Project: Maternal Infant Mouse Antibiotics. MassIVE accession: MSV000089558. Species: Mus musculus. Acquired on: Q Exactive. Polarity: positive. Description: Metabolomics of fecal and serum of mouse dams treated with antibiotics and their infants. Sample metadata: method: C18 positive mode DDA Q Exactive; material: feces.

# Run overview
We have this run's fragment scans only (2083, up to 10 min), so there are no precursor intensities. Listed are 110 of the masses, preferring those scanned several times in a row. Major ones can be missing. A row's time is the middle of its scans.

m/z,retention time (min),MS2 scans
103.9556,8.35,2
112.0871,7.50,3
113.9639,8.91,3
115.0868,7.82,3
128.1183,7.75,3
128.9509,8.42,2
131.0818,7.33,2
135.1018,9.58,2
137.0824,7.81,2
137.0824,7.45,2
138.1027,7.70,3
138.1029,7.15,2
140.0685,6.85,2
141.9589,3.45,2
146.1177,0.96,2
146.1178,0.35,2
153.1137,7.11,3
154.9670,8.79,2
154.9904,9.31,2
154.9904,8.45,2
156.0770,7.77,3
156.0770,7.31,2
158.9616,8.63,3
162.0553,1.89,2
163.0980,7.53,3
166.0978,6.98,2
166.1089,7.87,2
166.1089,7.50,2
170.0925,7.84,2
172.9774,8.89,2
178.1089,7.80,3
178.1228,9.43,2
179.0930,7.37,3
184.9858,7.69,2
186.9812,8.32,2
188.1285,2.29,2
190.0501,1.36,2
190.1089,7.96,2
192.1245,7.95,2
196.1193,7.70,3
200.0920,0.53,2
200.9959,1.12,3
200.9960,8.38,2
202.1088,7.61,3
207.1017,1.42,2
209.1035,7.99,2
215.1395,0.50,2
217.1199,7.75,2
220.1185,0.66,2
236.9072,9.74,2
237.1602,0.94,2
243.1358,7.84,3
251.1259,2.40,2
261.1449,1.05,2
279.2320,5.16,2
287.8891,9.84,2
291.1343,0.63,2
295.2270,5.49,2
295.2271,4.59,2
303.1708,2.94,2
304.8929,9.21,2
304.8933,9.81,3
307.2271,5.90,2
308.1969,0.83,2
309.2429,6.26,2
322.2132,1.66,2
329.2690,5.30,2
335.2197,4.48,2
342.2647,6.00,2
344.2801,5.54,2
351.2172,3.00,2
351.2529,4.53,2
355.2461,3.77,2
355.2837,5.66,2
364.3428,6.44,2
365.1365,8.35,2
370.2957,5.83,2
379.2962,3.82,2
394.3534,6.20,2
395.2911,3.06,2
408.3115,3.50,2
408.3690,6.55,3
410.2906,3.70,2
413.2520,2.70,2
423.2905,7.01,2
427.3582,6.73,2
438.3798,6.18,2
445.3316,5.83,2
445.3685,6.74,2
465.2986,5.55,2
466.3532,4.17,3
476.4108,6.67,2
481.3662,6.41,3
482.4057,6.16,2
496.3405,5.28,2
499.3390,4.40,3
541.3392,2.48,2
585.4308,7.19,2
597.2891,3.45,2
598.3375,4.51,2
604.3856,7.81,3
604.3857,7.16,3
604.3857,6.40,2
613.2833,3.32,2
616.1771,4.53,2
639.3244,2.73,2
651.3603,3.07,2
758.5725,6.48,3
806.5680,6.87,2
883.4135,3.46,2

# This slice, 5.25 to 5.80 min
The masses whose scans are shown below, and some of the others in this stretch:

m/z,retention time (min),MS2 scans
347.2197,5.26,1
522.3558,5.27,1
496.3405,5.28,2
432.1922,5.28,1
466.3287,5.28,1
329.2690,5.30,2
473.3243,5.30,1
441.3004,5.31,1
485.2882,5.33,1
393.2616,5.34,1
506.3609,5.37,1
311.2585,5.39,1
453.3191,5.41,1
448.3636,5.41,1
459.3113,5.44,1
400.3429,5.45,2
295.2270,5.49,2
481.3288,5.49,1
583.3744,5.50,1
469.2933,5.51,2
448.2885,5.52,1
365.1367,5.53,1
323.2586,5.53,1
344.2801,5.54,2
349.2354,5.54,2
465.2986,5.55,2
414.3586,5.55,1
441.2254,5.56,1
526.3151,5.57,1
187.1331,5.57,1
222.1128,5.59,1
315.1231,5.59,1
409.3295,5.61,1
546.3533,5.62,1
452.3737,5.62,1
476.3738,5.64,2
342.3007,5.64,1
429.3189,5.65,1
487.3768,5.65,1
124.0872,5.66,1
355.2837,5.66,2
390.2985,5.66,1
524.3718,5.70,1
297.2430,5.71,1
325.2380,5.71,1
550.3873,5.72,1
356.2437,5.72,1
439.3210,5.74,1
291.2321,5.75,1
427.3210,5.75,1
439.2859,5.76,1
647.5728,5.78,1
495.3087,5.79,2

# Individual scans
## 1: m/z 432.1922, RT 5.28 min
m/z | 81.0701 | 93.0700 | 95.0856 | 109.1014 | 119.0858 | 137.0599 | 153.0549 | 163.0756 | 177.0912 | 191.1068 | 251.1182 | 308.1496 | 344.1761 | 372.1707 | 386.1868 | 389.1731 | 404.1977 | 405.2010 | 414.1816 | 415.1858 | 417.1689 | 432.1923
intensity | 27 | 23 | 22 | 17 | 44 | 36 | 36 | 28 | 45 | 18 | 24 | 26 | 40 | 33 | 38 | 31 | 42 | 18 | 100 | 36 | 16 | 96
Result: Tentative composition C25H26N3O4+.
Peak formulas, by exact mass: 432.1923 C25H26N3O4+ (precursor); 417.1689 C24H23N3O4+•; 414.1816 C25H24N3O3+ (H2O lost); 404.1977 C24H26N3O3+ (CO lost); 389.1731 C23H23N3O3+•; 386.1868 C24H24N3O2+ (CH2O2 lost); 372.1707 C23H22N3O2+ (C2H4O2 lost); 344.1761 C22H22N3O+ (C3H4O3 lost); 251.1182 C16H15N2O+; 191.1068 C12H15O2+; 177.0912 C11H13O2+; 163.0756 C10H11O2+; 153.0549 C8H9O3+; 137.0599 C8H9O2+; 119.0858 C9H11+; 109.1014 C8H13+; 95.0856 C7H11+; 93.0700 C7H9+; 81.0701 C6H9+

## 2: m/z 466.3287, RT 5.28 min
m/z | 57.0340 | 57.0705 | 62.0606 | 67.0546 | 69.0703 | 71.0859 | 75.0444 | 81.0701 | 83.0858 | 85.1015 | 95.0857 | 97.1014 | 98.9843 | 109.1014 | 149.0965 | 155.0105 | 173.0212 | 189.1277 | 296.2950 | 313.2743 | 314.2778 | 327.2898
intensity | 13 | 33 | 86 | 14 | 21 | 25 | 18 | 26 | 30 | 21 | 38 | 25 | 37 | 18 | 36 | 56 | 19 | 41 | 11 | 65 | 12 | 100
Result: Tentatively the lipid LPE O-18:1 (C23H48NO6P, [M+H]+).
Peak formulas, by exact mass: 327.2898 C20H39O3+; 313.2743 C19H37O3+; 296.2950 C19H38NO+; 189.1277 C13H17O+; 173.0212 C3H10O6P+; 155.0105 C3H8O5P+; 149.0965 C10H13O+; 109.1014 C8H13+; 98.9843 H4O4P+; 97.1014 C7H13+; 95.0857 C7H11+; 85.1015 C6H13+; 83.0858 C6H11+; 81.0701 C6H9+; 75.0444 C3H7O2+; 71.0859 C5H11+; 69.0703 C5H9+; 67.0546 C5H7+; 62.0606 C2H8NO+; 57.0705 C4H9+; 57.0340 C3H5O+

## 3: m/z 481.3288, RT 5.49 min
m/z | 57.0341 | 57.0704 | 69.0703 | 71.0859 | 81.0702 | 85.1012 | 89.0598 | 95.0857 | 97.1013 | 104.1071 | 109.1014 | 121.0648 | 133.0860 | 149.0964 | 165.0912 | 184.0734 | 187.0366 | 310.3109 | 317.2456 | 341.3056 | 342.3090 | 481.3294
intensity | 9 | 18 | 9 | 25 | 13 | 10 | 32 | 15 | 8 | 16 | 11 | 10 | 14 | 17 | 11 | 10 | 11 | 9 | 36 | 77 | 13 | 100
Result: The ion is C29H46NaO4+. Another ion of the same compound would help confirm this.
Peak formulas, by exact mass: 481.3294 C29H46NaO4+ (precursor); 341.3056 C21H41O3+; 317.2456 C19H34NaO2+; 187.0366 C9H8NaO3+; 165.0912 C10H13O2+; 149.0964 C10H13O+; 121.0648 C8H9O+; 109.1014 C8H13+; 97.1013 C7H13+; 95.0857 C7H11+; 85.1012 C6H13+; 81.0702 C6H9+; 71.0859 C5H11+; 69.0703 C5H9+; 57.0704 C4H9+; 57.0341 C3H5O+

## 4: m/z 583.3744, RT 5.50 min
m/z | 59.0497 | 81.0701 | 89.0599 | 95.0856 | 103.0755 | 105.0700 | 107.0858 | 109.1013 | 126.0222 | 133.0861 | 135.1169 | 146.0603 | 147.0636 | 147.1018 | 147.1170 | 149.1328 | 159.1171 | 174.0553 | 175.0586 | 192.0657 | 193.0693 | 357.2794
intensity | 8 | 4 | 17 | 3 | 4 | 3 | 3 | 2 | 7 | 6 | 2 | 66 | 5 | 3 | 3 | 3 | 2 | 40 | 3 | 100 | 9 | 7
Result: C34H51N2O6+; most likely C34H47NO6 as [M+NH4]+. No structure assigned. Class: Steroids and steroid derivatives.
Peak formulas, by exact mass: 357.2794 C24H37O2+; 192.0657 C10H10NO3+; 174.0553 C10H8NO2+; 146.0603 C9H8NO+; 103.0755 C5H11O2+; 59.0497 C3H7O+
Chance of each structure for C34H47NO6 [M+NH4]+: CC(CCC(=O)O)C1CCC2C3C(O)CC4CC(OC(=O)CC5C(=O)Nc6ccccc65)CCC4(C)C3CCC12C (in silico) (0.13); CC(CCC(=O)O)C1CCC2C3CC(O)C4CC(OC(=O)CC5C(=O)Nc6ccccc65)CCC4(C)C3CCC12C (in silico) (0.07); something else (0.80)

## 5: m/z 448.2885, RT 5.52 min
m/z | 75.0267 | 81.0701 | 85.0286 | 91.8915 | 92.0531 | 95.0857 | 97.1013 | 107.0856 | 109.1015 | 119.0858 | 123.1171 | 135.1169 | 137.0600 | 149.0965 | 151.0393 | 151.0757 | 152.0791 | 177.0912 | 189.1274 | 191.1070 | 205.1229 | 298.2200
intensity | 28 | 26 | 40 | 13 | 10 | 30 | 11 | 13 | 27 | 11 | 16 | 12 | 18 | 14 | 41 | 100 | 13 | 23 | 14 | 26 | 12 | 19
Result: C26H42NO3S+; most likely C26H41NO3S as [M+H]+. No structure assigned.
Peak formulas, by exact mass: 298.2200 C17H32NOS+; 205.1229 C13H17O2+; 191.1070 C12H15O2+; 189.1274 C13H17O+; 177.0912 C11H13O2+; 151.0757 C9H11O2+; 151.0393 C8H7O3+; 149.0965 C10H13O+; 137.0600 C8H9O2+; 135.1169 C10H15+; 123.1171 C9H15+; 119.0858 C9H11+; 109.1015 C8H13+; 107.0856 C8H11+; 97.1013 C7H13+; 95.0857 C7H11+; 92.0531 C3H10NS+; 85.0286 C4H5O2+; 81.0701 C6H9+; 75.0267 C3H7S+
Chance of each structure for C26H41NO3S [M+H]+: CSCCNC(=O)C(C)CCCC(C)=CCCC1(C)CCc2cc(O)c(C)c(C)c2O1 (in silico) (0.16); something else (0.84)

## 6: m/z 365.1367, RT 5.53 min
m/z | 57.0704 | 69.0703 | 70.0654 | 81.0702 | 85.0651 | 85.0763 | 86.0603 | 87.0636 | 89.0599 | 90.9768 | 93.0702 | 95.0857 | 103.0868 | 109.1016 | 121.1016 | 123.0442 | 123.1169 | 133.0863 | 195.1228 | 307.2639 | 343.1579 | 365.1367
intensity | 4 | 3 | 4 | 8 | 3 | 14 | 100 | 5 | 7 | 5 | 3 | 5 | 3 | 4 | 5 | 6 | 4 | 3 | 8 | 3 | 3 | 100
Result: C20H22NaO5+; most likely C20H22O5 as [M+Na]+. No structure assigned. Some main peaks are unassigned, so the spectrum may be mixed.

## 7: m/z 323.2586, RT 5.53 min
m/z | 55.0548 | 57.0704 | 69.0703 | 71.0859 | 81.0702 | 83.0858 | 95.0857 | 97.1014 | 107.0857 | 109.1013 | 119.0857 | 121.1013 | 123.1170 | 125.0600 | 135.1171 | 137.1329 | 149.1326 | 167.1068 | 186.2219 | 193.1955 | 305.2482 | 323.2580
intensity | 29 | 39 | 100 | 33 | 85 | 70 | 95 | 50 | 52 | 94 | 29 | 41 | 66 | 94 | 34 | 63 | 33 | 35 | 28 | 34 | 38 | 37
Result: The ion is C20H35O3+.
Peak formulas, by exact mass: 323.2580 C20H35O3+ (precursor); 305.2482 C20H33O2+ (H2O lost); 193.1955 C14H25+; 167.1068 C10H15O2+; 149.1326 C11H17+; 137.1329 C10H17+; 135.1171 C10H15+; 125.0600 C7H9O2+; 123.1170 C9H15+; 119.0857 C9H11+; 109.1013 C8H13+; 107.0857 C8H11+; 97.1014 C7H13+; 95.0857 C7H11+; 83.0858 C6H11+; 81.0702 C6H9+; 71.0859 C5H11+; 69.0703 C5H9+; 57.0704 C4H9+; 55.0548 C4H7+

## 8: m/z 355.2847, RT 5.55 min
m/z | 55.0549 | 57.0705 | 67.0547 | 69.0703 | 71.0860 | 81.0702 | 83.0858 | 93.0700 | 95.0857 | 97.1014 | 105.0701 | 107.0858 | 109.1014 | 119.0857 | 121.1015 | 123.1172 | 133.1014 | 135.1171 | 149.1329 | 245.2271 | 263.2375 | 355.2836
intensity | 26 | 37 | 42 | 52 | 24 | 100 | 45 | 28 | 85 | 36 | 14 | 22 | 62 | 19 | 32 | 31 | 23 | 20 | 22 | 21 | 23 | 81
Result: C21H39O4+; most likely C21H38O4 as [M+H]+. No structure assigned. Class: Fatty Acyls.
Peak formulas, by exact mass: 355.2836 C21H39O4+ (precursor); 263.2375 C18H31O+ (C3H8O3 lost); 245.2271 C18H29+; 149.1329 C11H17+; 135.1171 C10H15+; 133.1014 C10H13+; 123.1172 C9H15+; 119.0857 C9H11+; 109.1014 C8H13+; 107.0858 C8H11+; 105.0701 C8H9+; 97.1014 C7H13+; 95.0857 C7H11+; 93.0700 C7H9+; 83.0858 C6H11+; 81.0702 C6H9+; 71.0860 C5H11+; 69.0703 C5H9+; 67.0547 C5H7+; 57.0705 C4H9+; 55.0549 C4H7+

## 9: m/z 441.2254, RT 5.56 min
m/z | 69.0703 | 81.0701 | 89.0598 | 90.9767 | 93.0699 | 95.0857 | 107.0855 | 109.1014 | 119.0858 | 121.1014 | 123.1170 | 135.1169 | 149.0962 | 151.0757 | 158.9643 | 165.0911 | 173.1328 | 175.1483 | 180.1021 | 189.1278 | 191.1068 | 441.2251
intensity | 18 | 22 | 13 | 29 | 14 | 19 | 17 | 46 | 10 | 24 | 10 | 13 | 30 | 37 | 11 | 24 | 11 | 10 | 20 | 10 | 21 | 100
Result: Tentative composition C24H34NaO6+.
Peak formulas, by exact mass: 441.2251 C24H34NaO6+ (precursor); 191.1068 C12H15O2+; 189.1278 C13H17O+; 175.1483 C13H19+; 173.1328 C13H17+; 165.0911 C10H13O2+; 151.0757 C9H11O2+; 149.0962 C10H13O+; 135.1169 C10H15+; 123.1170 C9H15+; 119.0858 C9H11+; 109.1014 C8H13+; 107.0855 C8H11+; 95.0857 C7H11+; 93.0699 C7H9+; 81.0701 C6H9+; 69.0703 C5H9+

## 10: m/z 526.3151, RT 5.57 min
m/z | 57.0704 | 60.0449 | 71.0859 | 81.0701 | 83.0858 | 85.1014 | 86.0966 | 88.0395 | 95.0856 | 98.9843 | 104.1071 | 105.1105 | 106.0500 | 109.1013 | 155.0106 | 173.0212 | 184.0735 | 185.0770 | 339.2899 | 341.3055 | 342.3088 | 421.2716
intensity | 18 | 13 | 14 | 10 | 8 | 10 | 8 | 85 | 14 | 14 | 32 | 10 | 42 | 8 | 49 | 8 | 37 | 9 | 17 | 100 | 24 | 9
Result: Tentatively the lipid LPS 18:0 (C24H48NO9P, [M+H]+).
Peak formulas, by exact mass: 421.2716 C21H42O6P+; 341.3055 C21H41O3+; 339.2899 C21H39O3+; 184.0735 C5H15NO4P+; 173.0212 C3H10O6P+; 155.0106 C3H8O5P+; 109.1013 C8H13+; 106.0500 C3H8NO3+; 104.1071 C5H14NO+; 98.9843 H4O4P+; 95.0856 C7H11+; 88.0395 C3H6NO2+; 86.0966 C5H12N+; 85.1014 C6H13+; 83.0858 C6H11+; 81.0701 C6H9+; 71.0859 C5H11+; 60.0449 C2H6NO+; 57.0704 C4H9+

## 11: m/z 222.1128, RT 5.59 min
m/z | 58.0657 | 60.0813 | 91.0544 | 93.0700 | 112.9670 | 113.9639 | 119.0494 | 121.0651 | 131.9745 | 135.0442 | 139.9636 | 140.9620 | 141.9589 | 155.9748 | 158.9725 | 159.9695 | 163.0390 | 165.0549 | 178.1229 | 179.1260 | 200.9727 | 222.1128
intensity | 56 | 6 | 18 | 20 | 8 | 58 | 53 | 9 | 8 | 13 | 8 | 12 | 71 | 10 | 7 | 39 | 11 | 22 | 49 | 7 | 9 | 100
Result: Tentative composition C12H16NO3+.
Peak formulas, by exact mass: 222.1128 C12H16NO3+ (precursor); 178.1229 C11H16NO+ (CO2 lost); 165.0549 C9H9O3+ (C3H7N lost); 163.0390 C9H7O3+ (C3H9N lost); 135.0442 C8H7O2+ (C4H9NO lost); 121.0651 C8H9O+; 119.0494 C8H7O+; 93.0700 C7H9+; 91.0544 C7H7+; 60.0813 C3H10N+; 58.0657 C3H8N+

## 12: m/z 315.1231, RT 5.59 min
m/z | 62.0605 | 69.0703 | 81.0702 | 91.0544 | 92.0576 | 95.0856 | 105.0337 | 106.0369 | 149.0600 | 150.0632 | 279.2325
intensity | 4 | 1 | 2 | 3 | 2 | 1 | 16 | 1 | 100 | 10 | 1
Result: Likely Diethylene glycol dibenzoate, O=C(OCCOCCOC(=O)c1ccccc1)c1ccccc1 (C18H18O5, [M+H]+).
Peak formulas, by exact mass: 149.0600 C9H9O2+; 105.0337 C7H5O+ benzoyl
Chance of each structure for C18H18O5 [M+H]+: Diethylene glycol dibenzoate, O=C(OCCOCCOC(=O)c1ccccc1)c1ccccc1 (0.84); something else (0.16)

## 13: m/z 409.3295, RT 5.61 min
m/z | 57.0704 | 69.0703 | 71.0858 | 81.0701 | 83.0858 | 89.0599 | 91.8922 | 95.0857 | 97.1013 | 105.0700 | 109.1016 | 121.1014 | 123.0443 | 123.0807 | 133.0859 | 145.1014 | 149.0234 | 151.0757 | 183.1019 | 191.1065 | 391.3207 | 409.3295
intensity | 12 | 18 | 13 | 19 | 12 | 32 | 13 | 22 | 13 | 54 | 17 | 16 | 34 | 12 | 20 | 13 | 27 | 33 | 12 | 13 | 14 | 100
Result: Low-mass fragments fit 151.0757 C9H11O2+, 145.1014 C11H13+, 133.0859 C6H13O3+, 123.0807 C8H11O+, 123.0443 C7H7O2+, 109.1016 C8H13+, 105.0700 C8H9+, 97.1013 C7H13+, 95.0857 C7H11+, 89.0599 C4H9O2+, 83.0858 C6H11+, 81.0701 C6H9+, 71.0858 C5H11+, 69.0703 C5H9+, 57.0704 C4H9+.

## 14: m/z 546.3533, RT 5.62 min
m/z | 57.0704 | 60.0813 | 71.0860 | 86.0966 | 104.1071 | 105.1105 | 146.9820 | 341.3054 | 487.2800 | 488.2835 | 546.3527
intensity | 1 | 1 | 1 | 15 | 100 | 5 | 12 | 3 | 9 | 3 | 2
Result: C26H54NNaO7P+; most likely C26H54NO7P as [M+Na]+. No structure assigned. Class: Glycerophospholipids.
Peak formulas, by exact mass: 546.3527 C26H54NNaO7P+ (precursor); 487.2800 C23H45NaO7P+ (C3H9N lost); 146.9820 C2H5NaO4P+; 104.1071 C5H14NO+; 86.0966 C5H12N+

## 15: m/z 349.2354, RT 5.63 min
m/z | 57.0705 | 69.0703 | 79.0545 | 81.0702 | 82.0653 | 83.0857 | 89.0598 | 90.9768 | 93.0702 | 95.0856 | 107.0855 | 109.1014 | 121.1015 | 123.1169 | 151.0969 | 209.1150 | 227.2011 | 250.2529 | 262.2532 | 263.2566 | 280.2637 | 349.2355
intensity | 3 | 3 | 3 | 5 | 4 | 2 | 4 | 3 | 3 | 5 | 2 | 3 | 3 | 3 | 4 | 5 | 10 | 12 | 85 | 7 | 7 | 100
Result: Tentative composition C19H34NaO4+. This scan alone may not settle the call.

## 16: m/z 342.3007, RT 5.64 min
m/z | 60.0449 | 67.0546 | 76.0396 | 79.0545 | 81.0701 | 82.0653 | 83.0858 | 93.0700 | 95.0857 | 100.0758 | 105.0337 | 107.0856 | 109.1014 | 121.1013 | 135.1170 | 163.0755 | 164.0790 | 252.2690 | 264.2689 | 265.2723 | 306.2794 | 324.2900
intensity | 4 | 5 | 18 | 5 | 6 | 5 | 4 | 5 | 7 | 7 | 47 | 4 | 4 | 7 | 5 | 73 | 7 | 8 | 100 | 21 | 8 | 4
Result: Probably Cer 20:1;O2, C20H39NO3, as [M+H]+.
Peak formulas, by exact mass: 324.2900 C20H38NO2+ (H2O lost); 306.2794 C20H36NO+ (2 H2O lost); 264.2689 C18H34N+ (C2H6O3 lost); 252.2690 C17H34N+ (C3H6O3 lost); 135.1170 C10H15+; 109.1014 C8H13+; 107.0856 C8H11+; 105.0337 C7H5O+; 100.0758 C5H10NO+; 95.0857 C7H11+; 93.0700 C7H9+; 83.0858 C6H11+; 82.0653 C5H8N+; 81.0701 C6H9+; 79.0545 C6H7+; 76.0396 C2H6NO2+; 67.0546 C5H7+; 60.0449 C2H6NO+

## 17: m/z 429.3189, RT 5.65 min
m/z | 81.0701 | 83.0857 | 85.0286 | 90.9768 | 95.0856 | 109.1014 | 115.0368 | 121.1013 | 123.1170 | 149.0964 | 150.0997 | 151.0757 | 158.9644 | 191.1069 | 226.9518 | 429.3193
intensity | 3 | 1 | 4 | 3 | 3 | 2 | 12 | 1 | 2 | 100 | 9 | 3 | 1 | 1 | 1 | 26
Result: C22H46NaO6+; most likely C22H46O6 as [M+Na]+. No structure assigned. This scan alone may not settle the call.
Peak formulas, by exact mass: 429.3193 C22H46NaO6+ (precursor); 149.0964 C10H13O+; 115.0368 C3H8NaO3+

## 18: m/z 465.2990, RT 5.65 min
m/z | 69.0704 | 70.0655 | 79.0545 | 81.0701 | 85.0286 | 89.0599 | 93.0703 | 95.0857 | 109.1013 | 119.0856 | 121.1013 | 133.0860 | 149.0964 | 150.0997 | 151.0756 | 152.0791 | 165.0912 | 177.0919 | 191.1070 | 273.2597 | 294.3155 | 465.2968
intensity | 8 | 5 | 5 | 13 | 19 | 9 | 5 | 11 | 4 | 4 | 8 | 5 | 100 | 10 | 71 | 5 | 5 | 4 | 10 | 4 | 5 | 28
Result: C28H42NaO4+; most likely C28H42O4 as [M+Na]+. No structure assigned.
Peak formulas, by exact mass: 465.2968 C28H42NaO4+ (precursor); 191.1070 C12H15O2+; 177.0919 C11H13O2+; 165.0912 C10H13O2+; 151.0756 C9H11O2+; 149.0964 C10H13O+; 109.1013 C8H13+; 95.0857 C7H11+; 93.0703 C7H9+; 85.0286 C4H5O2+; 81.0701 C6H9+; 79.0545 C6H7+; 69.0704 C5H9+

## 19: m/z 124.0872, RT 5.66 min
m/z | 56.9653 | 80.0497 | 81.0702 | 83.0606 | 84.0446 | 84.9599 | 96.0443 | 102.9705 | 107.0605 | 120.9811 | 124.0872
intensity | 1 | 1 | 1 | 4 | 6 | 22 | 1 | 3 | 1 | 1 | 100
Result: Tentative composition C6H10N3+. The call may need more than this one scan.

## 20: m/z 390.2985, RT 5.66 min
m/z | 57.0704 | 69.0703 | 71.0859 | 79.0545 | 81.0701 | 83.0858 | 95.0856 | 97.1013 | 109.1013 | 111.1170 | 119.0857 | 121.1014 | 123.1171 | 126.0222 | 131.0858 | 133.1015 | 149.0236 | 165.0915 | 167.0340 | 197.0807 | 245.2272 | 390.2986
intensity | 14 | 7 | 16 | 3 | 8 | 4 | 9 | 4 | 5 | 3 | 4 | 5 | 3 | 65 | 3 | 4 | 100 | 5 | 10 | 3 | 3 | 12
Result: Tentative composition C22H41NNaO3+. Another ion of the same compound would help confirm this.

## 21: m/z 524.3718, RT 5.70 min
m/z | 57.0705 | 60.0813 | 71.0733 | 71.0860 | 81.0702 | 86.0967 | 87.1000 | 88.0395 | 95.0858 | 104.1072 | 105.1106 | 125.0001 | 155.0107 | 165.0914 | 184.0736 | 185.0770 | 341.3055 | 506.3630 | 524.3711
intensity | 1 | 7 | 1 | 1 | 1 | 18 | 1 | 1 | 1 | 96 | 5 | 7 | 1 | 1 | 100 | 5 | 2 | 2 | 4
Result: Elutes with scan 14, and the two masses fit one molecule, C26H54NO7P, as [M+Na]+ there and [M+H]+ here. Fragments are those of a lysophosphatidylcholine. Mass fits LPC 18:0, C26H54NO7P, as [M+H]+. Branching and the place of the chain on the backbone are not determined.
Peak formulas, by exact mass: 524.3711 C26H55NO7P+ (precursor); 184.0736 C5H15NO4P+; 125.0001 C2H6O4P+; 104.1072 C5H14NO+; 86.0967 C5H12N+; 60.0813 C3H10N+

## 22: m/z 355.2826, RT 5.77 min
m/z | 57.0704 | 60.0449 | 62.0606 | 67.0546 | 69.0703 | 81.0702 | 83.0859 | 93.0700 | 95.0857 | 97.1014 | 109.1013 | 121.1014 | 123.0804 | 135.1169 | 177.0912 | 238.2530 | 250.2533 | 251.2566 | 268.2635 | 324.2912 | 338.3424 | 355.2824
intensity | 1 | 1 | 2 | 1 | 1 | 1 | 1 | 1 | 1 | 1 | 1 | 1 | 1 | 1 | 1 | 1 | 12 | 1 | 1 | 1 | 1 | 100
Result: Low-mass fragments fit 135.1169 C10H15+, 109.1013 C8H13+, 97.1014 C7H13+, 95.0857 C7H11+, 93.0700 C7H9+, 81.0702 C6H9+, 69.0703 C5H9+, 67.0546 C5H7+, 62.0606 C2H8NO+, 60.0449 C2H6NO+, 57.0704 C4H9+.

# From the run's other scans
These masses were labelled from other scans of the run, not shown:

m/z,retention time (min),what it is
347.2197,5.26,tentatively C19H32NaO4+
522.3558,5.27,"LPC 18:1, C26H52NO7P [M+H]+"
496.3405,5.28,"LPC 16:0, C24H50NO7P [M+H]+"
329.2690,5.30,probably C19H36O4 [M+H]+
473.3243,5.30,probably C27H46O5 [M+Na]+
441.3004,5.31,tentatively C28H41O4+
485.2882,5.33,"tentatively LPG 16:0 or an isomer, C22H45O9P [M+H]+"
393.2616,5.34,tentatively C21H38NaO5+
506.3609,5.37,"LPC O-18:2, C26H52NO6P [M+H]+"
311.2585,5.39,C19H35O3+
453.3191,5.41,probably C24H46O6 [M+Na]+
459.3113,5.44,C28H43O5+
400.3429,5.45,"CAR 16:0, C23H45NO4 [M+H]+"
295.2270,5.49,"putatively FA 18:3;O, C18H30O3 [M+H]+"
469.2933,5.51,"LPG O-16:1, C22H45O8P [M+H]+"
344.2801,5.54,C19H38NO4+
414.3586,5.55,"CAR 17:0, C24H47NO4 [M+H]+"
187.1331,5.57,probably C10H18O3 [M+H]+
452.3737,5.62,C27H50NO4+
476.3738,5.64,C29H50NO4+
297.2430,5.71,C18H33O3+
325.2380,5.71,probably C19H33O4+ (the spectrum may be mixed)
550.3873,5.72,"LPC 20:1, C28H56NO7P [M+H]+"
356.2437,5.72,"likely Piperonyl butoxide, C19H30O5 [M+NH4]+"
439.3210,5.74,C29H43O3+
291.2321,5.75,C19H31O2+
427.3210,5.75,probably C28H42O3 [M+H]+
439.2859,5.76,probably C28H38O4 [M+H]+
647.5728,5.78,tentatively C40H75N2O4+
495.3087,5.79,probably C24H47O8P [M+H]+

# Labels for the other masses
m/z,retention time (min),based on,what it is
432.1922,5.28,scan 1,tentatively C25H26N3O4+
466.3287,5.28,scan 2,"tentatively LPE O-18:1, C23H48NO6P [M+H]+"
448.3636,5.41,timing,probably [M+NH4]+ of the molecule that gives 453.3191 (C24H46O6)
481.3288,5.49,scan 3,probably C29H46NaO4+
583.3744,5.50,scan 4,probably C34H47NO6 [M+NH4]+
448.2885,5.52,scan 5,probably C26H41NO3S [M+H]+
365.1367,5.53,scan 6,probably C20H22O5 [M+Na]+ (the spectrum may be mixed)
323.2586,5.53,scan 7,C20H35O3+
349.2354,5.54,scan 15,tentatively C19H34NaO4+
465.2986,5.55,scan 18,probably C28H42O4 [M+Na]+
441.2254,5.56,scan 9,tentatively C24H34NaO6+
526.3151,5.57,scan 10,"tentatively LPS 18:0, C24H48NO9P [M+H]+"
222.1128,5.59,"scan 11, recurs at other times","tentatively C12H16NO3+ (perhaps background, or a peak's tail)"
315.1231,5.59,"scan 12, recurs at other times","likely Diethylene glycol dibenzoate, C18H18O5 [M+H]+, usually a lab contaminant (perhaps background, or a peak's tail)"
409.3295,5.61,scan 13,unassigned
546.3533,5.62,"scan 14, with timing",probably [M+Na]+ of the molecule that gives 524.3718 (LPC 18:0)
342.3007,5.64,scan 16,"likely Cer 20:1;O2, C20H39NO3 [M+H]+"
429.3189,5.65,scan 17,probably C22H46O6 [M+Na]+
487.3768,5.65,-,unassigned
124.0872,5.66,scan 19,tentatively C6H10N3+
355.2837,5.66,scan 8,probably C21H38O4 [M+H]+
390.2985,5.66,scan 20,tentatively C22H41NNaO3+
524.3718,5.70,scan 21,"LPC 18:0, C26H54NO7P [M+H]+"

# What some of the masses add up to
- At 5.41 min, 2 masses probably come from one molecule, C24H46O6: 453.3191 [M+Na]+ and 448.3636 [M+NH4]+.
- At 5.70 min, 2 masses probably come from one molecule, LPC 18:0 (C26H54NO7P): 524.3718 [M+H]+ and 546.3533 [M+Na]+.